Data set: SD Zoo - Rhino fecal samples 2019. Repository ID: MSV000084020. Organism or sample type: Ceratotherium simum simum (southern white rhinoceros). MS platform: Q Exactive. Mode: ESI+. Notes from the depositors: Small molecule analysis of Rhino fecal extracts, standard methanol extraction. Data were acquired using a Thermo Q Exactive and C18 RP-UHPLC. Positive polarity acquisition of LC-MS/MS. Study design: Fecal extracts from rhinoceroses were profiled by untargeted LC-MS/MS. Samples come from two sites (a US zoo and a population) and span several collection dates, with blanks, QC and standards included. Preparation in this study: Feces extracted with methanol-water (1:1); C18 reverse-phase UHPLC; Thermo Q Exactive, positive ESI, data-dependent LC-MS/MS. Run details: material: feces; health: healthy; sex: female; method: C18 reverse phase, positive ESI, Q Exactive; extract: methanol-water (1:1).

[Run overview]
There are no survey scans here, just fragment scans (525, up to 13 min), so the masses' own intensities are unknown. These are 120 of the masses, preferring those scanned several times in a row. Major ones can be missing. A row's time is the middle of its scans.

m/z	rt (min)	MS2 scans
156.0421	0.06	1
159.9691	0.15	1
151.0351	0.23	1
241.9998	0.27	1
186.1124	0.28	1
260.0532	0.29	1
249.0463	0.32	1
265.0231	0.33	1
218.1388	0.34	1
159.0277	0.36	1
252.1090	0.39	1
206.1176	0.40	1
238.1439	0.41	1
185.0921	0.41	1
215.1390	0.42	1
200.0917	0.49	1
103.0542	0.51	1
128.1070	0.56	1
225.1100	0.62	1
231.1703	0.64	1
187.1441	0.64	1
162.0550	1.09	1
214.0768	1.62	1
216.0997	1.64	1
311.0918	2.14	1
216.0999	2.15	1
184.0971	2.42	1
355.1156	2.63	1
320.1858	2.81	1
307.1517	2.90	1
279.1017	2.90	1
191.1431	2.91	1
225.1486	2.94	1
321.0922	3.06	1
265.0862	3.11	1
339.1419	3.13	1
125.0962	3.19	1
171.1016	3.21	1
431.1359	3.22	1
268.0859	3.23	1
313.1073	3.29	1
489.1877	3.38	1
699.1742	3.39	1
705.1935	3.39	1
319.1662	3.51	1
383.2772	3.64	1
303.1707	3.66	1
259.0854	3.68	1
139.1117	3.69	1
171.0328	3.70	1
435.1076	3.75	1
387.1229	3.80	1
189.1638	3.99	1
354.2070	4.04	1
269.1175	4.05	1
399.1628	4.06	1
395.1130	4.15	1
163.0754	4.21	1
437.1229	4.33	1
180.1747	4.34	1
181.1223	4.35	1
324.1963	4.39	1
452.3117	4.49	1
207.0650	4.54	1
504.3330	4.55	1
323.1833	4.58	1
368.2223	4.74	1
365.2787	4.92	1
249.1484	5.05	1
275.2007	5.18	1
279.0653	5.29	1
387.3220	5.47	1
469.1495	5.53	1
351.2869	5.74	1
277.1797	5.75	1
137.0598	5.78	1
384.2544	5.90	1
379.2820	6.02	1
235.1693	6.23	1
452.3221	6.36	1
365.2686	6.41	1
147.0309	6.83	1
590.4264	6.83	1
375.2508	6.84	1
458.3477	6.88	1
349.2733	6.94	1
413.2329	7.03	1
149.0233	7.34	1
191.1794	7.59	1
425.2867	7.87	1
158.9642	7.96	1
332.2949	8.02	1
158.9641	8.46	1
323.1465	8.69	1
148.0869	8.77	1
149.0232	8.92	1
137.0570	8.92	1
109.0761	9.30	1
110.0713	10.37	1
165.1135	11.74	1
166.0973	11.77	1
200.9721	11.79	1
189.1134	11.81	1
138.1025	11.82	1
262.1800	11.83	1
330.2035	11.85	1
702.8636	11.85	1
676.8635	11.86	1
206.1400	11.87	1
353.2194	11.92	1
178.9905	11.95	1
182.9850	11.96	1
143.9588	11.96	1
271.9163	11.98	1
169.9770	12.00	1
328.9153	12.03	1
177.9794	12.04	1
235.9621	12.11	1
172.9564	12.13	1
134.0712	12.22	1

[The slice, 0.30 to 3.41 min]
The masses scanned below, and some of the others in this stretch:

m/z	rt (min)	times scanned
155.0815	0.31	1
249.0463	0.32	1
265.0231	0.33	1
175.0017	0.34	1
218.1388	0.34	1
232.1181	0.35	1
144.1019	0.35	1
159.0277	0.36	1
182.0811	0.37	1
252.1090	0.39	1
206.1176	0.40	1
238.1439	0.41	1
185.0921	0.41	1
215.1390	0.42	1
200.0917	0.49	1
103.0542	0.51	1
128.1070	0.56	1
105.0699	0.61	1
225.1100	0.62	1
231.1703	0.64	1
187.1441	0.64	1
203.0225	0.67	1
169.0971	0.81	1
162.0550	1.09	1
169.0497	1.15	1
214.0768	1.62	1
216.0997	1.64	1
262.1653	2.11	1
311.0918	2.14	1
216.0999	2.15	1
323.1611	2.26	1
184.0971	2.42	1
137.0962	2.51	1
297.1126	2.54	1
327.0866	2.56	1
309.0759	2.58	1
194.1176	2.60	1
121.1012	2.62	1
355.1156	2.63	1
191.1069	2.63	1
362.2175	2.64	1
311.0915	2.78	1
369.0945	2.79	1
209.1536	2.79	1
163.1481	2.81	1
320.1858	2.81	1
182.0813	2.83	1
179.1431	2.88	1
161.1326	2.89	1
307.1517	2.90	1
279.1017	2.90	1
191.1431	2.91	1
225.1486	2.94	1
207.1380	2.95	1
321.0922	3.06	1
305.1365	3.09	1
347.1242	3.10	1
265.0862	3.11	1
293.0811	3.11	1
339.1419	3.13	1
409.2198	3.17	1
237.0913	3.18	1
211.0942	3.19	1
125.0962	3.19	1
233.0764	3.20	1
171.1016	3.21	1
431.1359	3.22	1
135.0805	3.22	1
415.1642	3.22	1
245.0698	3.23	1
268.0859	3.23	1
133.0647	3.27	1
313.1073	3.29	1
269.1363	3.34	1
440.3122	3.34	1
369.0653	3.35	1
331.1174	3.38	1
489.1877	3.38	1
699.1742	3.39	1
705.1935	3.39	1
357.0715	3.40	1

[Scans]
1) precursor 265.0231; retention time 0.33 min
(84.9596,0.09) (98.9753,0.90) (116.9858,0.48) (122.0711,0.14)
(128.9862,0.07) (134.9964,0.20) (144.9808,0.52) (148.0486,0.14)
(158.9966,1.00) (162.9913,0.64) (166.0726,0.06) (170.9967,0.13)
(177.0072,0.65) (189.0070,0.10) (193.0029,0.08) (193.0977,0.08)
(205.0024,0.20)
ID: Likely calcium adduct ion: CaC7H13O8+. Confidence 0.92.

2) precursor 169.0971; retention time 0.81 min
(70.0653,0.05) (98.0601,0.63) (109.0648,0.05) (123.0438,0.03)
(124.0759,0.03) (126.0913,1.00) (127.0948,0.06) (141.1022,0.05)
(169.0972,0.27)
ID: Losses from the precursor: HNCO to 126.0913. Tentatively Hexamethylene diisocyanate, O=C=NCCCCCCN=C=O (C8H12N2O2, [M+H]+). Confidence 0.61. Class: Organonitrogen compounds.
Ranked candidates for C8H12N2O2 [M+H]+:
  Hexamethylene diisocyanate, O=C=NCCCCCCN=C=O: 0.61
  1-(3-isocyanatopropyl)pyrrolidin-2-one, O=C=NCCCN1CCCC1=O: 0.16
  N-(3-isocyanatopropyl)-2-methylprop-2-enamide, C=C(C)C(=O)NCCCN=C=O: 0.03
  something else: 0.20

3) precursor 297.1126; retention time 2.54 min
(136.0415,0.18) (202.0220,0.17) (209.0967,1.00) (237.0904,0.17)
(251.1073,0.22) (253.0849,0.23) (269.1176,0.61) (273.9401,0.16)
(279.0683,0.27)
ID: Assigned product ions: 269.1176 C17H17O3+, 209.0967 C15H13O+. The ion is C18H17O4+. Confidence 0.99.
Ranked candidates:
  Bermoprofen, Cc1ccc2c(c1)CC(=O)c1cc(C(C)C(=O)O)ccc1O2 as [M+H]+: 0.16
  Apteniol a, O=C(O)CCc1ccc(Oc2ccc(CCC(=O)O)cc2)cc1 as [M+H-H2O]+: 0.03
  something else: 0.81

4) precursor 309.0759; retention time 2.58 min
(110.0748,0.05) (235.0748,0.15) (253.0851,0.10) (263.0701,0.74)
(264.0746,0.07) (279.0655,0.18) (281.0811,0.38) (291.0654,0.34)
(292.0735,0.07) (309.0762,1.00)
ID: Peaks explained: 291.0654 C18H11O4+, 281.0811 C17H13O4+, 279.0655 C17H11O4+, 263.0701 C17H11O3+. The ion is C18H13O5+. Confidence 1.00.

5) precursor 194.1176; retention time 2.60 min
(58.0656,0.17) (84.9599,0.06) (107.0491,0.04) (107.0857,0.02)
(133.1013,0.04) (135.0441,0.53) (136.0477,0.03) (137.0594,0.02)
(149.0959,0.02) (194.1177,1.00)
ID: The ion is C11H16NO2+. Confidence 1.00.
Ranked candidates for C11H16NO2 [M]+:
  (4-carboxyphenyl)methyl-trimethylazanium, C[N+](C)(C)Cc1ccc(C(=O)O)cc1: 0.32
  (3-carboxyphenyl)methyl-trimethylazanium, C[N+](C)(C)Cc1cccc(C(=O)O)c1: 0.05
  something else: 0.63

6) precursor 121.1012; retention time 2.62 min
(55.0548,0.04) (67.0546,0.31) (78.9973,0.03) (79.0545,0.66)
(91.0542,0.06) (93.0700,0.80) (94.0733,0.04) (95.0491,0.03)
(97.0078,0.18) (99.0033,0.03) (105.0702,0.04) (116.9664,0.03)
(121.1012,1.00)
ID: Assigned product ions: 105.0702 C8H9+, 93.0700 C7H9+, 91.0542 C7H7+, 79.0545 C6H7+, 67.0546 C5H7+, 55.0548 C4H7+. The ion is C9H13+. Confidence 1.00.

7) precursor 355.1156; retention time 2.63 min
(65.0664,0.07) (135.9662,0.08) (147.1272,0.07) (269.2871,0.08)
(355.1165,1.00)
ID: The ion is C18H20NaO6+. This ion alone may not settle the call.

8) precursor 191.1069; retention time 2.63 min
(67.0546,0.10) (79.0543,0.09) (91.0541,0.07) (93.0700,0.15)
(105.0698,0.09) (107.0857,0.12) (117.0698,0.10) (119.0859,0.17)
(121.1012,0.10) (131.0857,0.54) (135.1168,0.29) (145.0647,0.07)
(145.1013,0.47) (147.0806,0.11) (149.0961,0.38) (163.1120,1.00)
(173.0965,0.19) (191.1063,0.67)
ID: The ion is C12H15O2+. Confidence 1.00.

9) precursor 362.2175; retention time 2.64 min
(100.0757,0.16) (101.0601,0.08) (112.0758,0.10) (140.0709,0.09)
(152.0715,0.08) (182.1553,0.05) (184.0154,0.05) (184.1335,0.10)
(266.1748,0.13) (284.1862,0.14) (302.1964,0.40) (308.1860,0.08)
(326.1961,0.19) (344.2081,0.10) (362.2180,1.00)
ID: Ion C17H32NO7+, likely [M+H]+ of C17H31NO7; structure open. Confidence 0.95.

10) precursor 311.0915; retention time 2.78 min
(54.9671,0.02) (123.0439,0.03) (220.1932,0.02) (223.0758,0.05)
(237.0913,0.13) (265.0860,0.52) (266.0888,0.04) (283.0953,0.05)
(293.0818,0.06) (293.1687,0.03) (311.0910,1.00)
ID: Ion C18H15O5+, likely [M+H]+ of C18H14O5; structure open. Confidence 0.81.

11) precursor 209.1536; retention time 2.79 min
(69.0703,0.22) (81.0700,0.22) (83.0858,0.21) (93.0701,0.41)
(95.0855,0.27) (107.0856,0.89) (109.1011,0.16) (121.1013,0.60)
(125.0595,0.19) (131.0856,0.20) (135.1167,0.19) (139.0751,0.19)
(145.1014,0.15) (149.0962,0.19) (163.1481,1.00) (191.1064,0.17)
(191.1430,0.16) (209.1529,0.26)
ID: The ion is C13H21O2+. Confidence 1.00.

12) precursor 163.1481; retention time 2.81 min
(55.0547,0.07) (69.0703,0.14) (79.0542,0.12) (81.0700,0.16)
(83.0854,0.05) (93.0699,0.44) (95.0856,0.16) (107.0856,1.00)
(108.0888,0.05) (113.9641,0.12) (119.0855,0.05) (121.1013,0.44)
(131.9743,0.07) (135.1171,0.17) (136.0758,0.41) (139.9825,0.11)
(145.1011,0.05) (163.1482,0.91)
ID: The ion is C12H19+. Confidence 0.99.

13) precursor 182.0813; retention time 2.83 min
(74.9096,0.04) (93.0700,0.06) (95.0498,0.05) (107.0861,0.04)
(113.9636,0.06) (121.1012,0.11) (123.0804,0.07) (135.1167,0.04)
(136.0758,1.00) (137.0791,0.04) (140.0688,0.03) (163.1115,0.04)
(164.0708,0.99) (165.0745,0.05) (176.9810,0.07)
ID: Ion C9H12NO3+, likely [M+H]+ of C9H11NO3; structure open. Confidence 0.95.

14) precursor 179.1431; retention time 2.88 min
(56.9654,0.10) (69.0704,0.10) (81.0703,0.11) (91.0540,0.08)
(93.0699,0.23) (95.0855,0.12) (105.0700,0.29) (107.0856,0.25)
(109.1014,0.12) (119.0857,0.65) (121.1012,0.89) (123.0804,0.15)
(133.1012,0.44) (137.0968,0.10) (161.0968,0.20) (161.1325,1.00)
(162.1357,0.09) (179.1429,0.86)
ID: Assigned ions: 161.1325 C12H17+, 133.1012 C10H13+, 121.1012 C9H13+, 119.0857 C9H11+. The ion is C12H19O+. Confidence 1.00.

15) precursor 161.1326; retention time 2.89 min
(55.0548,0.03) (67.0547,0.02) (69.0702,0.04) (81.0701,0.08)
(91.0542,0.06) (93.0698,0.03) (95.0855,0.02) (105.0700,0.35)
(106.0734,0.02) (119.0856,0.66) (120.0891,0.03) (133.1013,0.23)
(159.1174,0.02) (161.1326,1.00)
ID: Assigned product ions: 133.1013 C10H13+, 119.0856 C9H11+, 105.0700 C8H9+. The ion is C12H17+. Confidence 0.99.

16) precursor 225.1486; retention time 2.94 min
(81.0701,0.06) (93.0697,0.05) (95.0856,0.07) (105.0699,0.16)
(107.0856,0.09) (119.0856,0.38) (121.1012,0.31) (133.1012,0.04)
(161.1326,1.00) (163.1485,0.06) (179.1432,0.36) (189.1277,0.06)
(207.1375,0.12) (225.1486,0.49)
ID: Fragments: 161.1326 C12H17+, 119.0856 C9H11+. Ion C13H21O3+, likely [M+H]+ of C13H20O3; structure open. Confidence 0.93.

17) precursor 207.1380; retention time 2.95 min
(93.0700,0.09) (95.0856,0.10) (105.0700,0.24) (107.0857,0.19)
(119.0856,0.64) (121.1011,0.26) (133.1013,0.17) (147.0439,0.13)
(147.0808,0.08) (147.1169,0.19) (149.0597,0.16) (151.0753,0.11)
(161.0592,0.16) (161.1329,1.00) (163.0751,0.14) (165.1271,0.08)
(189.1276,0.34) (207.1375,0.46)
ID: Comes out with scan 16, and together they fit one molecule, C13H20O3, as [M+H]+ there and [M+H-H2O]+ here. That would make the ion C13H19O2+.

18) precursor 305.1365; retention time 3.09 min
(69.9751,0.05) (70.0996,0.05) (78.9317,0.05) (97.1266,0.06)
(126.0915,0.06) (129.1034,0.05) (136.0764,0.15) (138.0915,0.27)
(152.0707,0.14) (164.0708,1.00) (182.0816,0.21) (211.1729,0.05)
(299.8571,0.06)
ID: Fragments with one fitting formula: 152.0707 C8H10NO2+, 138.0915 C8H12NO+, 126.0915 C7H12NO+. Formula: undetermined. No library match.

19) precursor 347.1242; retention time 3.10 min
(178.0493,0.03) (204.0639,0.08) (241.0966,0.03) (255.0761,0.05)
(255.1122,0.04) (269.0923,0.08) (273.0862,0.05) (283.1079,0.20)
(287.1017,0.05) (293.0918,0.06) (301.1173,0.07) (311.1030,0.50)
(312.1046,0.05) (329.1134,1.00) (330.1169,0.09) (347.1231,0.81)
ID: Ion C17H19N2O6+, likely [M+H]+ of C17H18N2O6; structure open. Confidence 0.90.
Ranked candidates for C17H18N2O6 [M+H]+:
  O=Cc1cc(CCC(=O)O)c(Cc2[nH]c(C=O)cc2CCC(=O)O)[nH]1: 0.21
  something else: 0.79

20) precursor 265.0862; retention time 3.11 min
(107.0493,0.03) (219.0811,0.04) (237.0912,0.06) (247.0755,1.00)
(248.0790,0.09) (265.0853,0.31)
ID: The ion is C17H13O3+. Confidence 1.00.

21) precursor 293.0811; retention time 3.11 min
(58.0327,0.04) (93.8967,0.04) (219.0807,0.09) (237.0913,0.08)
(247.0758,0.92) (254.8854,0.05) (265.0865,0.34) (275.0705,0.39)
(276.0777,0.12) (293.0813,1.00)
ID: Assigned product ions: 275.0705 C18H11O3+, 265.0865 C17H13O3+, 247.0758 C17H11O2+, 219.0807 C16H11O+. The ion is C18H13O4+. Confidence 1.00.

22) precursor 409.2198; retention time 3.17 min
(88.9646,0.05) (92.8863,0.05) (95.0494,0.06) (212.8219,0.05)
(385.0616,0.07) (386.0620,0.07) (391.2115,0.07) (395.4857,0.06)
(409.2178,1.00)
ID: The ion is C20H34NaO7+. A better scan would help confirm this.

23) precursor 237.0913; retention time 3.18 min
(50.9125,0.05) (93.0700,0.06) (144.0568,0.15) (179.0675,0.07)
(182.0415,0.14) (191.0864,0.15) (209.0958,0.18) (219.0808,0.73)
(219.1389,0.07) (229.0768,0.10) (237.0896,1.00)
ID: Losses from the precursor: H2O to 219.0808, CO to 209.0958, CH2O2 to 191.0864. Formula candidates: C16H13O2+ 0.95. If right, neutral C16H12O2, [M+H]+. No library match.

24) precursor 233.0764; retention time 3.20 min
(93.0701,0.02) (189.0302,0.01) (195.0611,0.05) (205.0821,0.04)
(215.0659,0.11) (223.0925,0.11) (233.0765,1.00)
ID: Losses from the precursor: H2O to 215.0659, CO to 205.0821. Fragments with one fitting formula: 93.0701 C7H9+. Formula: undetermined. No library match.

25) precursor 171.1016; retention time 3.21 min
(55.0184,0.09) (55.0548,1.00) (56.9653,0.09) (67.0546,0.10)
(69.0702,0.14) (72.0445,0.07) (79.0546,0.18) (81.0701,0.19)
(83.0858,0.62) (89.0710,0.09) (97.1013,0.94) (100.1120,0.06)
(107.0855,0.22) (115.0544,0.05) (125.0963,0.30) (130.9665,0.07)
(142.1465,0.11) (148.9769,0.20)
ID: Fragment formulas: 125.0963 C8H13O+, 107.0855 C8H11+, 97.1013 C7H13+, 83.0858 C6H11+, 81.0701 C6H9+, 55.0548 C4H7+. The ion is C9H15O3+. Confidence 1.00. Class: Lactones.

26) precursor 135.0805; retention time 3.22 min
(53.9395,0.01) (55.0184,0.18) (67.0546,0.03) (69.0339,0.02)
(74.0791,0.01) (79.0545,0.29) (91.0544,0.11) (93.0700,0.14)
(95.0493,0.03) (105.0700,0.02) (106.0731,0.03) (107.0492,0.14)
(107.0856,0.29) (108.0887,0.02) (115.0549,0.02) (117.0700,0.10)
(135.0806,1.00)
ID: The ion is C9H11O+. Confidence 1.00.

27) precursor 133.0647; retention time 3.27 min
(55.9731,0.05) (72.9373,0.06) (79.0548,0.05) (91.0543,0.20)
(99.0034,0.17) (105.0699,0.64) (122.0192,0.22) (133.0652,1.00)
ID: The ion is C9H9O+. Confidence 1.00.

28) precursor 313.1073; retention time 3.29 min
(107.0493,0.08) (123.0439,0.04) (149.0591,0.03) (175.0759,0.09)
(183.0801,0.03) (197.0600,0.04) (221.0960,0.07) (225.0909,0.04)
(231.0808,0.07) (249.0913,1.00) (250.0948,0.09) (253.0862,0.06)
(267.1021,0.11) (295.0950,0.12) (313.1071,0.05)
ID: The ion is C18H17O5+. Confidence 1.00.

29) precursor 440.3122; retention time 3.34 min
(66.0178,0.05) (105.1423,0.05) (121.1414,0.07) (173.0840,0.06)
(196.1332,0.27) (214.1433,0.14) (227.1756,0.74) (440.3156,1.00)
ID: Formula candidates: C23H42N3O5+ 0.42. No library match.

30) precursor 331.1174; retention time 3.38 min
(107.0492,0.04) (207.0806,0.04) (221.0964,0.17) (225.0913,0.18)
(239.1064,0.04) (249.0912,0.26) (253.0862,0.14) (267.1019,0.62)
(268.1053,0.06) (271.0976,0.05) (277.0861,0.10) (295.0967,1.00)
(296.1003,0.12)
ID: Ion C18H19O6+, likely [M+H]+ of C18H18O6; structure open. Confidence 0.91.
Ranked candidates for C18H18O6 [M+H]+:
  O=C(O)CCc1ccc(O)c(-c2cc(CCC(=O)O)ccc2O)c1: 0.26
  O=C(O)CCc1ccc(Oc2cc(CCC(=O)O)ccc2O)cc1: 0.08
  something else: 0.66

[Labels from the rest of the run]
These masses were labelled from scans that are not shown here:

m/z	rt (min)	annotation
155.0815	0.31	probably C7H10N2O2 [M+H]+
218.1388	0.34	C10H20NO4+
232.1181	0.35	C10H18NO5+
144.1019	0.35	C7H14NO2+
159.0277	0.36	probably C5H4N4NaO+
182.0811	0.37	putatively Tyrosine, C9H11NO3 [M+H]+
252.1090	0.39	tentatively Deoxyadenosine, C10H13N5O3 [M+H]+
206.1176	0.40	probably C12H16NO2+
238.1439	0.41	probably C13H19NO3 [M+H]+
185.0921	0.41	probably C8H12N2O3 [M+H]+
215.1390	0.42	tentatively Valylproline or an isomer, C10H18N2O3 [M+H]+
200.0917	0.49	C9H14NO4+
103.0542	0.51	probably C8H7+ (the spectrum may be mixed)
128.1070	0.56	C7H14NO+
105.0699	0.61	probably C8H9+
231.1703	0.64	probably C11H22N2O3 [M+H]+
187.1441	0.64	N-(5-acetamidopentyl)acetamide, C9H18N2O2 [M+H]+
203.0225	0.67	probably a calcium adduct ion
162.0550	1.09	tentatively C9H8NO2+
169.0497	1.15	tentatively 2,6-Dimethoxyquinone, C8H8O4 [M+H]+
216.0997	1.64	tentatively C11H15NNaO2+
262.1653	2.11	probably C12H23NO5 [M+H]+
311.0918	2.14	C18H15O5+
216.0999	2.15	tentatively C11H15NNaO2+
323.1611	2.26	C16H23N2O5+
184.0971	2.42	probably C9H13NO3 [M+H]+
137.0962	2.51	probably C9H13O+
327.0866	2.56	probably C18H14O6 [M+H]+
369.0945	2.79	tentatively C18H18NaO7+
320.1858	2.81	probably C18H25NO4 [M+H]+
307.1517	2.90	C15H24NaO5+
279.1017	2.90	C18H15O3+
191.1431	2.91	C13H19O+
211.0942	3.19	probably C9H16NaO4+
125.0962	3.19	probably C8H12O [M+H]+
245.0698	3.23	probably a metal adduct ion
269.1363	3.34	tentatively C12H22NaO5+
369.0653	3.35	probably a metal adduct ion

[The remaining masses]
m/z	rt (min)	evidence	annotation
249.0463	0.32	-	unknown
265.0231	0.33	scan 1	probably a calcium adduct ion
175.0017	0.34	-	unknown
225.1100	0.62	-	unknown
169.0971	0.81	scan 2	tentatively Hexamethylene diisocyanate, C8H12N2O2 [M+H]+, usually a lab contaminant
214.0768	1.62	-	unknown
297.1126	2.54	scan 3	C18H17O4+
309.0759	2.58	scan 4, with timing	probably [M+H-H2O]+ of the molecule that gives 327.0866 (C18H14O6)
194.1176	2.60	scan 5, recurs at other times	C11H16NO2+ (perhaps background, or a peak's tail)
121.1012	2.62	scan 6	C9H13+
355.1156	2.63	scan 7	probably C18H20NaO6+
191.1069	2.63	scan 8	C12H15O2+
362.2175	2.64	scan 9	probably C17H31NO7 [M+H]+
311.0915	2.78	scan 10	probably C18H14O5 [M+H]+
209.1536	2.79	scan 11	C13H21O2+
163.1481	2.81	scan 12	C12H19+
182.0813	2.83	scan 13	probably C9H11NO3 [M+H]+
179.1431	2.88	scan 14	C12H19O+
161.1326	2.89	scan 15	C12H17+
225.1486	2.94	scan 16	probably C13H20O3 [M+H]+
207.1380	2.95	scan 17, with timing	probably [M+H-H2O]+ of the molecule that gives 225.1486 (C13H20O3)
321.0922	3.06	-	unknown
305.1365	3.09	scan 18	unknown
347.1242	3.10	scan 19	probably C17H18N2O6 [M+H]+
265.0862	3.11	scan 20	C17H13O3+
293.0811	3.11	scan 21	C18H13O4+
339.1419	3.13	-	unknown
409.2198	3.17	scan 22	probably C20H34NaO7+
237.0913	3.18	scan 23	unknown
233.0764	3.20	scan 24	unknown
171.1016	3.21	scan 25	C9H15O3+
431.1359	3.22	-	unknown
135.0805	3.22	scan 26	C9H11O+
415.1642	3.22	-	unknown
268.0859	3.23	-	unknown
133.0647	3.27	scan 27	C9H9O+
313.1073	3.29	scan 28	C18H17O5+
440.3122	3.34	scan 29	unknown
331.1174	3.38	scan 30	probably C18H18O6 [M+H]+
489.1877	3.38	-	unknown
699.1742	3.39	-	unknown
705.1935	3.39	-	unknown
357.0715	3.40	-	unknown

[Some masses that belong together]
- At 2.56 min, 2 masses probably come from one molecule, C18H14O6: 327.0866 [M+H]+ and 309.0759 [M+H-H2O]+.
- At 2.94 min, 2 masses probably come from one molecule, C13H20O3: 225.1486 [M+H]+ and 207.1380 [M+H-H2O]+.